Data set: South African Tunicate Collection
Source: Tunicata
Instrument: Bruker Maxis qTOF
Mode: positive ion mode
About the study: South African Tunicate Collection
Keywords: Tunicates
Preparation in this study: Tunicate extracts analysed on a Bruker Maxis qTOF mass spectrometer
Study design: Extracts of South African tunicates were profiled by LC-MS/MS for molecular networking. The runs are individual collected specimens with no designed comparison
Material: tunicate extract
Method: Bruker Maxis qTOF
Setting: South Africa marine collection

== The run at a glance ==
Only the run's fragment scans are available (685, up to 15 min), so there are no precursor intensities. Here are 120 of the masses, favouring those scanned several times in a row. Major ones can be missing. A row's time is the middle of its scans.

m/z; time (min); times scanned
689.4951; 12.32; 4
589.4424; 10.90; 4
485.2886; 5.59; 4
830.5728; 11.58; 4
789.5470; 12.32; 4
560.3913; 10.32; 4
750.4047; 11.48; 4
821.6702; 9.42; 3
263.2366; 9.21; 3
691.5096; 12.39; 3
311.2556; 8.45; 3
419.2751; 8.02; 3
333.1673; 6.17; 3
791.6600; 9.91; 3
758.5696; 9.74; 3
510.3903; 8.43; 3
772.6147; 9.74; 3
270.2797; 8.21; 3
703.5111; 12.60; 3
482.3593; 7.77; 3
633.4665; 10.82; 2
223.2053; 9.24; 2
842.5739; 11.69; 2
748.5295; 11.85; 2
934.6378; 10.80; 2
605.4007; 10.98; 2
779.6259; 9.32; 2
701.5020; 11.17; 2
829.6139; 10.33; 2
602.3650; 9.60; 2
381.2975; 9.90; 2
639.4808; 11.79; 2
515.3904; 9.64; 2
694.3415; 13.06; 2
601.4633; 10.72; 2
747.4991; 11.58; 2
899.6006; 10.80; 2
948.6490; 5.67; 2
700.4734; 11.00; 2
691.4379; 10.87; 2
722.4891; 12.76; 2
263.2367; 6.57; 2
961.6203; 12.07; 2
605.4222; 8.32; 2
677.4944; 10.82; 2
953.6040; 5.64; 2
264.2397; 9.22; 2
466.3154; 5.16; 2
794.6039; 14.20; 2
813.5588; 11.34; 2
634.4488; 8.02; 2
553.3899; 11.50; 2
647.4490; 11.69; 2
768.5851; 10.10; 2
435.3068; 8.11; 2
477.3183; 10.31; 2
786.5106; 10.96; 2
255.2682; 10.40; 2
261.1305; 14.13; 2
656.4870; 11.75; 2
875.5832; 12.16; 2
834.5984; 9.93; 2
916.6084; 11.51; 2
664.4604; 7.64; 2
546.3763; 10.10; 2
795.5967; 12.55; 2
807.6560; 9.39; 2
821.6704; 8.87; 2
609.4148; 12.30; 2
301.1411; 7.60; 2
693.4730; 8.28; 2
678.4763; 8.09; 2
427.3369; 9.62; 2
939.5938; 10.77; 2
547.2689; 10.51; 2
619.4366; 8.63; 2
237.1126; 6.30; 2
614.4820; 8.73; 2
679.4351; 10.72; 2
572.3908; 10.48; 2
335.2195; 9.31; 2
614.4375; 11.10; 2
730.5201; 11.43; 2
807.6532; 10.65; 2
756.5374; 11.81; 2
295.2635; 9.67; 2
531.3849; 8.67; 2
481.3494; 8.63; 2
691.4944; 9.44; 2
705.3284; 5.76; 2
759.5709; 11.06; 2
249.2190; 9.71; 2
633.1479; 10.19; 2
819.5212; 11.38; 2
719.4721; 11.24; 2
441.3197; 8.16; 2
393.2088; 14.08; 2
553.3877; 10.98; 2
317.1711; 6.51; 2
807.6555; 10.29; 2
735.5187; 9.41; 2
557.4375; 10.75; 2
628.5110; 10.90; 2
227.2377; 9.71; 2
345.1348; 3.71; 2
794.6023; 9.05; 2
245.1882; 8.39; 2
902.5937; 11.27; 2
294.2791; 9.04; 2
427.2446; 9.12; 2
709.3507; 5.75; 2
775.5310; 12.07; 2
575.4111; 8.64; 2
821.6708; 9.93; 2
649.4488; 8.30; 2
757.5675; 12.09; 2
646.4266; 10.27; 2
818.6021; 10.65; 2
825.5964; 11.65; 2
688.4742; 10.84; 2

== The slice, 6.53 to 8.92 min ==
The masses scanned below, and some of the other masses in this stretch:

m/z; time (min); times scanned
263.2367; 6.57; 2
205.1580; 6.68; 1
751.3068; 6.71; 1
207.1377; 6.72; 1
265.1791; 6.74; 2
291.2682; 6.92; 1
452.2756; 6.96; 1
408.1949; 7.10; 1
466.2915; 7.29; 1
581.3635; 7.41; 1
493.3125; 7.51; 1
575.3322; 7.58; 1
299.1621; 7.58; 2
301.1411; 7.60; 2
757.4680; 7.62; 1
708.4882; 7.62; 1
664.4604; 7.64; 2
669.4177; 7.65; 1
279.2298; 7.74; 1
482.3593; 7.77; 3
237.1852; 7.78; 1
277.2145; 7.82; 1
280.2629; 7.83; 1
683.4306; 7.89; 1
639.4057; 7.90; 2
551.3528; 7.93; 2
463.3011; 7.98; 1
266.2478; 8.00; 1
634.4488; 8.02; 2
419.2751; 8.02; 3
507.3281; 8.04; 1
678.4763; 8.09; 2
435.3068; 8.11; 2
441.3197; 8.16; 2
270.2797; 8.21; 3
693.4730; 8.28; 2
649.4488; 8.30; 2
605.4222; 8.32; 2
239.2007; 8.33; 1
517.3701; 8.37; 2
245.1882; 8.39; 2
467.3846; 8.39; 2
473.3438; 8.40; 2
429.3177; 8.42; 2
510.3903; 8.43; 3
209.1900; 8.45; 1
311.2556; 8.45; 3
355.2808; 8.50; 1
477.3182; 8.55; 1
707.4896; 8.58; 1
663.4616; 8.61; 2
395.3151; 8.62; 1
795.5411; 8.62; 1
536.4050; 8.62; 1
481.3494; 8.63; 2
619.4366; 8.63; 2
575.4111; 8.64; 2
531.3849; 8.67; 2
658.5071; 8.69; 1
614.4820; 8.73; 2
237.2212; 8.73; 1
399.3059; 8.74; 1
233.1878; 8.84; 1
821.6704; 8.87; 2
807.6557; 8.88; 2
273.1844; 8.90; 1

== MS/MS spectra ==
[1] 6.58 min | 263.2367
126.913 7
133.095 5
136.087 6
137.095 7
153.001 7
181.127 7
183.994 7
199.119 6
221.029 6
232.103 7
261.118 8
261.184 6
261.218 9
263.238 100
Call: Ion formula probably C18H31O+. A better scan would help confirm this.

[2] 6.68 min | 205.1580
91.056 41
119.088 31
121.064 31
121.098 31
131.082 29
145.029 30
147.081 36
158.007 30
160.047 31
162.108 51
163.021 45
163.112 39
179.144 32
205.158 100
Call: Losses from the precursor: C3H6 to 163.112. Peaks explained: 179.144 C12H19O+, 163.112 C11H15O+, 147.081 C10H11O+. Ion C14H21O+, likely [M+H]+ of C14H20O; structure open. Much of the strong signal is not assigned to this ion.

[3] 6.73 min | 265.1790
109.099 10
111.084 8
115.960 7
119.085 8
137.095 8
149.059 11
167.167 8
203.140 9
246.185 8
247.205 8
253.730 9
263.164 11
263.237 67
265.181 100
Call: Ion formula probably C16H25O3+. A better scan would help confirm this.

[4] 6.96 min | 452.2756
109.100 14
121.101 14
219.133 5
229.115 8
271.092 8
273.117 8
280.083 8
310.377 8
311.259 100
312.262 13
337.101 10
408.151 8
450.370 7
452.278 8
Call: Assigned ions: 311.259 C19H35O3+, 121.101 C9H13+, 109.100 C8H13+. Lipid: LPE 16:1 (C21H42NO7P, [M+H]+). The chain is known only by its carbons and double bonds.

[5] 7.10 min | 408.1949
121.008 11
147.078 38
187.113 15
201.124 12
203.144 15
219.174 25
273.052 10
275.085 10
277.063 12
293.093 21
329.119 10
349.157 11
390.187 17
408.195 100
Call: Assigned product ions: 390.187 C21H21FN7+, 293.093 C15H10FN6+, 203.144 C14H19O+, 187.113 C13H15O+. Formula only (level 4): C21H22FN7O, [M+H]+.

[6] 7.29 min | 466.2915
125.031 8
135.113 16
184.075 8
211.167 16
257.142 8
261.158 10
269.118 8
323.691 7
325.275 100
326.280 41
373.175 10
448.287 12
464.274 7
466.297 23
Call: Composition C22H45NO7P+; not identified further. Confidence 0.99. Likely class: Glycerophospholipids.

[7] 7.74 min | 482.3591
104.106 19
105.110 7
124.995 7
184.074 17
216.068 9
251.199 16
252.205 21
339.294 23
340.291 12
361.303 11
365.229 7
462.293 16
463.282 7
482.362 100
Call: Composition C24H53NO6P+; not identified further. A better scan would help confirm this.

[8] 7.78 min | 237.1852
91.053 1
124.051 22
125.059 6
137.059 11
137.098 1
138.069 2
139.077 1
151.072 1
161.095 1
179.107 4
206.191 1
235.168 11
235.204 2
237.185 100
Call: Assigned product ions: 179.107 C11H15O2+, 137.059 C8H9O2+, 125.059 C7H9O2+. Composition C15H25O2+; not identified further. Confidence 0.95.

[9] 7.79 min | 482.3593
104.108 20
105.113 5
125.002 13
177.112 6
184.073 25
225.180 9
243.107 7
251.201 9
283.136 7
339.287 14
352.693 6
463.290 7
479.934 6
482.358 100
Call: Composition C24H53NO6P+; not identified further. A better scan would help confirm this.

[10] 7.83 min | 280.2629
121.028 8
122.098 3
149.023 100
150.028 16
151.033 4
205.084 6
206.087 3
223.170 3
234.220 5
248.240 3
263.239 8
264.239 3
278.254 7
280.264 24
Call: Ion formula probably C18H34NO+. A better scan would help confirm this. Much of the strong signal is not assigned to this ion.

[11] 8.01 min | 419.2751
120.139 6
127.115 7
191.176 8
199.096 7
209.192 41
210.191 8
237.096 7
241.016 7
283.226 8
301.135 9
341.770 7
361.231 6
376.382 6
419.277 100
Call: Ranked ion formulas (unconfirmed): C20H39N2O7+, score 0.11. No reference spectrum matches.

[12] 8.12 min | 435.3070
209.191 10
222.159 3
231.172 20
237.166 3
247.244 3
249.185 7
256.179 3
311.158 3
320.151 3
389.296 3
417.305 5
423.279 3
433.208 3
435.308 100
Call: Ranked ion formulas (unconfirmed): C24H44NaO5+, score 0.19. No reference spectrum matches.

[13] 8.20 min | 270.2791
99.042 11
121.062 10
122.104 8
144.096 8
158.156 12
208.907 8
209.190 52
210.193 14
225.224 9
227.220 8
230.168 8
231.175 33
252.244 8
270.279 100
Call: Ion formula probably C17H36NO+. Much of the strong signal is not assigned to this ion.

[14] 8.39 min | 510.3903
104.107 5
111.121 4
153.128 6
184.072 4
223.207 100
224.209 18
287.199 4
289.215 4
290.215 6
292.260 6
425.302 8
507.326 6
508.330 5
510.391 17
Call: Ion formula probably C26H57NO6P+. A better scan would help confirm this. Confidence 0.88.

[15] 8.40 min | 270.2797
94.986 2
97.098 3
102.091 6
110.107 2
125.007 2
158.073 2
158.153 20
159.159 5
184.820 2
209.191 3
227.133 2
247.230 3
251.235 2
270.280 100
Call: Fragments: 158.153 C9H20NO+, 102.091 C5H12NO+. Ion C17H36NO+, likely [M+H]+ of C17H35NO; structure open. Confidence 0.87.
Chance of each structure for C17H35NO [M+H]+: N-octylnonanamide, CCCCCCCCNC(=O)CCCCCCCC 0.26; N-dodecylpentanamide, CCCCCCCCCCCCNC(=O)CCCC 0.12; 7-methyl-N-octyloctanamide, CCCCCCCCNC(=O)CCCCCC(C)C 0.03; not listed 0.59

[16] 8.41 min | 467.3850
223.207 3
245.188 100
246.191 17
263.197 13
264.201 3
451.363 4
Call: Assigned ions: 263.197 C15H28NaO2+, 245.188 C15H26NaO+. Ion formula probably C30H52NaO2+. Confidence 0.85.

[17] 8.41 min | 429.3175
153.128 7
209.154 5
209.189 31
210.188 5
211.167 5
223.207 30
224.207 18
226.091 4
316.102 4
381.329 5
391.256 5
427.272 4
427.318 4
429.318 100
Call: Low-mass fragments fit 153.128 C10H17O+. No confident formula. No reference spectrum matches.

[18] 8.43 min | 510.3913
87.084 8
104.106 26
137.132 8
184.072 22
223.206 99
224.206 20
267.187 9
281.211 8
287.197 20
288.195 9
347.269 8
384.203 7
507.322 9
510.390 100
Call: Assigned ions: 223.206 C15H27O+, 104.106 C5H14NO+. Ion C26H57NO6P+, likely [M+H]+ of C26H56NO6P; structure open. Confidence 0.82. Likely class: Glycerophospholipids.

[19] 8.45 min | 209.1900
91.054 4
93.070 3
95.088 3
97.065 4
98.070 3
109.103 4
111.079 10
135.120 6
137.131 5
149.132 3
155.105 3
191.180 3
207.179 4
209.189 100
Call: Losses from the precursor: H2O to 191.180. Fragments: 191.180 C14H23+, 149.132 C11H17+, 111.079 C7H11O+, 97.065 C6H9O+, 93.070 C7H9+, 91.054 C7H7+. Composition C14H25O+; not identified further.

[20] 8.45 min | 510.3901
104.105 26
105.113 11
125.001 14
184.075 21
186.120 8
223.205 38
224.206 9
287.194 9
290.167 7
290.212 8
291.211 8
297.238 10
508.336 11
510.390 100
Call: Peaks explained: 223.205 C15H27O+, 125.001 C2H6O4P+. Composition C26H57NO6P+; not identified further.

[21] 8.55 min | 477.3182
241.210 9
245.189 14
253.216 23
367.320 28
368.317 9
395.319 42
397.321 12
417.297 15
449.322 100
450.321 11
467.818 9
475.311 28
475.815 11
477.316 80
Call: Losses from the precursor: CO to 449.322, C2H4O2 to 417.297. No confident formula. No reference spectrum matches.

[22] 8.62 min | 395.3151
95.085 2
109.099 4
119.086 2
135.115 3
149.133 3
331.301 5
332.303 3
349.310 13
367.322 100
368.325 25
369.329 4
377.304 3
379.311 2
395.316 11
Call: Losses from the precursor: CO to 367.322, CH2O2 to 349.310. Fragments: 367.322 C23H43O3+, 349.310 C23H41O2+, 331.301 C23H39O+. Ion formula probably C24H43O4+. Confidence 0.65.

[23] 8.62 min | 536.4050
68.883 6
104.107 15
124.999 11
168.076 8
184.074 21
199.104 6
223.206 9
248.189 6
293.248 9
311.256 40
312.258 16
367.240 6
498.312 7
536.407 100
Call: Tentatively the lipid LPC O-20:1 (C28H58NO6P, [M+H]+). A better scan would help confirm this. Confidence 0.69.

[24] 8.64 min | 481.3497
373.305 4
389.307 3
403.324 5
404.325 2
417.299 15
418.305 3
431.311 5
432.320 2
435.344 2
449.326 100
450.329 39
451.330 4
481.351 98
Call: Losses from the precursor: CH4O to 449.326. No confident formula. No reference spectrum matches.

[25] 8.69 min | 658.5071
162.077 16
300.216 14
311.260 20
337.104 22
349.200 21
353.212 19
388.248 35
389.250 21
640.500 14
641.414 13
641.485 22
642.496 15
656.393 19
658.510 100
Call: Losses from the precursor: NH3 to 641.485, H2O to 640.500. Ion formula probably C33H72NO11+. The call may need more than this one scan.

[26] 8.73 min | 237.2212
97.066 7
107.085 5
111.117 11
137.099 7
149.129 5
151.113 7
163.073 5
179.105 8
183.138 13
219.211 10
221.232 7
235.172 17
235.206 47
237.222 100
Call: Losses from the precursor: H2O to 219.211. Fragments: 219.211 C16H27+, 151.113 C10H15O+, 111.117 C8H15+. Composition C16H29O+; not identified further.

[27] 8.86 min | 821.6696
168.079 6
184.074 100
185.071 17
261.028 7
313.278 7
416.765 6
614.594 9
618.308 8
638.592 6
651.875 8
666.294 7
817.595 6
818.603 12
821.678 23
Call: Fragment formulas: 185.071 C11H9N2O+, 184.074 C5H15NO4P+, 168.079 C5H15NO3P+. Tentatively the lipid PC 37:0 (C45H90NO8P, [M+NH4]+). Confidence 0.53.

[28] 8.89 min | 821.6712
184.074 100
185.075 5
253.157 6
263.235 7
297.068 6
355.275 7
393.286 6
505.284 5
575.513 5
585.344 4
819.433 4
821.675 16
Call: Peaks explained: 263.235 C13H31N2O3+, 184.074 C5H15NO4P+. Ion formula probably C45H94N2O8P+. Confidence 0.81.

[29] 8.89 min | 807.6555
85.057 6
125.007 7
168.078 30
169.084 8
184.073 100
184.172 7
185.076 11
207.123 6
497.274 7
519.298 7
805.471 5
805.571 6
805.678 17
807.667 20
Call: Composition C44H92N2O8P+; not identified further. Confidence 0.98. Likely class: Glycerophospholipids. A better scan would help confirm this.

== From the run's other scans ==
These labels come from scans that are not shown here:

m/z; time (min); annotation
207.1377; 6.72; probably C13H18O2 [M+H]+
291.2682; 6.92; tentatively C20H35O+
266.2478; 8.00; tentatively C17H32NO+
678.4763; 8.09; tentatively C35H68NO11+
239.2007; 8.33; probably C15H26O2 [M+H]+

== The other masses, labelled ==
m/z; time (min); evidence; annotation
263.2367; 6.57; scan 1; tentatively C18H31O+
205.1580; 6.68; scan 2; probably C14H20O [M+H]+ (the spectrum may be mixed)
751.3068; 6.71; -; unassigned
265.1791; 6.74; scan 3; tentatively C16H25O3+
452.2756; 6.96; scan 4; LPE 16:1, C21H42NO7P [M+H]+
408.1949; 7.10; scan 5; probably C21H22FN7O [M+H]+
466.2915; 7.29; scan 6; C22H45NO7P+
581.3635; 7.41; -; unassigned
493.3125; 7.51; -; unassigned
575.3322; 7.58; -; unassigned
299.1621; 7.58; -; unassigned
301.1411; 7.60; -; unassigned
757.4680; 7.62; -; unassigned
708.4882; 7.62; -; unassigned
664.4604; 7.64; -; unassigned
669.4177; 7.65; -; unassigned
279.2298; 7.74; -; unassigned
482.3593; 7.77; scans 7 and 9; probably C24H53NO6P+
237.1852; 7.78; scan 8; C15H25O2+
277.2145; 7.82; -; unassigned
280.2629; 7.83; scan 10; tentatively C18H34NO+ (the spectrum may be mixed)
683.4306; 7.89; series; probably a PEG-type polymer or detergent, in a series 44.026 Da apart in neutral mass
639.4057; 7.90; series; probably a PEG-type polymer or detergent, in a series 44.026 Da apart in neutral mass
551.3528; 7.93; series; probably a PEG-type polymer or detergent, in a series 44.026 Da apart in neutral mass
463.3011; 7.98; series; probably a PEG-type polymer or detergent, in a series 44.026 Da apart in neutral mass
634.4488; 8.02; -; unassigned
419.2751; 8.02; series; probably a PEG-type polymer or detergent, in a series 44.026 Da apart in neutral mass
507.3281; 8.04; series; probably a PEG-type polymer or detergent, in a series 44.026 Da apart in neutral mass
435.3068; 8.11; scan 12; unassigned
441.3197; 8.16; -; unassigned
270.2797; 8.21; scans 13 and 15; probably C17H35NO [M+H]+
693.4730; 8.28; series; probably a PEG-type polymer or detergent, in a series 44.026 Da apart in neutral mass
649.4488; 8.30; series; probably a PEG-type polymer or detergent, in a series 44.026 Da apart in neutral mass
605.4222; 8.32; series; probably a PEG-type polymer or detergent, in a series 44.026 Da apart in neutral mass
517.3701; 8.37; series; probably a PEG-type polymer or detergent, in a series 44.026 Da apart in neutral mass
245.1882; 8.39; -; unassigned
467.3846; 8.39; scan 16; tentatively C30H52NaO2+
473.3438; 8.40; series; probably a PEG-type polymer or detergent, in a series 44.026 Da apart in neutral mass
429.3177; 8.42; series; probably a PEG-type polymer or detergent, in a series 44.026 Da apart in neutral mass
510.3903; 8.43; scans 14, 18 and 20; probably C26H56NO6P [M+H]+
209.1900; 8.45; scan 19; probably C14H25O+
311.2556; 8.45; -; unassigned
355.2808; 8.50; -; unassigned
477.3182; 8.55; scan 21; unassigned
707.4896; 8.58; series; probably a PEG-type polymer or detergent, in a series 44.026 Da apart in neutral mass
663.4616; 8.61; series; probably a PEG-type polymer or detergent, in a series 44.026 Da apart in neutral mass
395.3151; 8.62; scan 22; tentatively C24H43O4+
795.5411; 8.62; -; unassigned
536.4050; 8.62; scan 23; tentatively LPC O-20:1, C28H58NO6P [M+H]+
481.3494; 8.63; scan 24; unassigned
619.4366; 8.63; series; probably a PEG-type polymer or detergent, in a series 44.026 Da apart in neutral mass
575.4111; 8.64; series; probably a PEG-type polymer or detergent, in a series 44.026 Da apart in neutral mass
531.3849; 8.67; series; probably a PEG-type polymer or detergent, in a series 44.026 Da apart in neutral mass
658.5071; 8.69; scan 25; tentatively C33H72NO11+
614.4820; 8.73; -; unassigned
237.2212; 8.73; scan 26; probably C16H29O+
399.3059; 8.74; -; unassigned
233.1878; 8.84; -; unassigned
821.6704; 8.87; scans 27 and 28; tentatively PC 37:0, C45H90NO8P [M+NH4]+
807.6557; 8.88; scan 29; probably C44H92N2O8P+
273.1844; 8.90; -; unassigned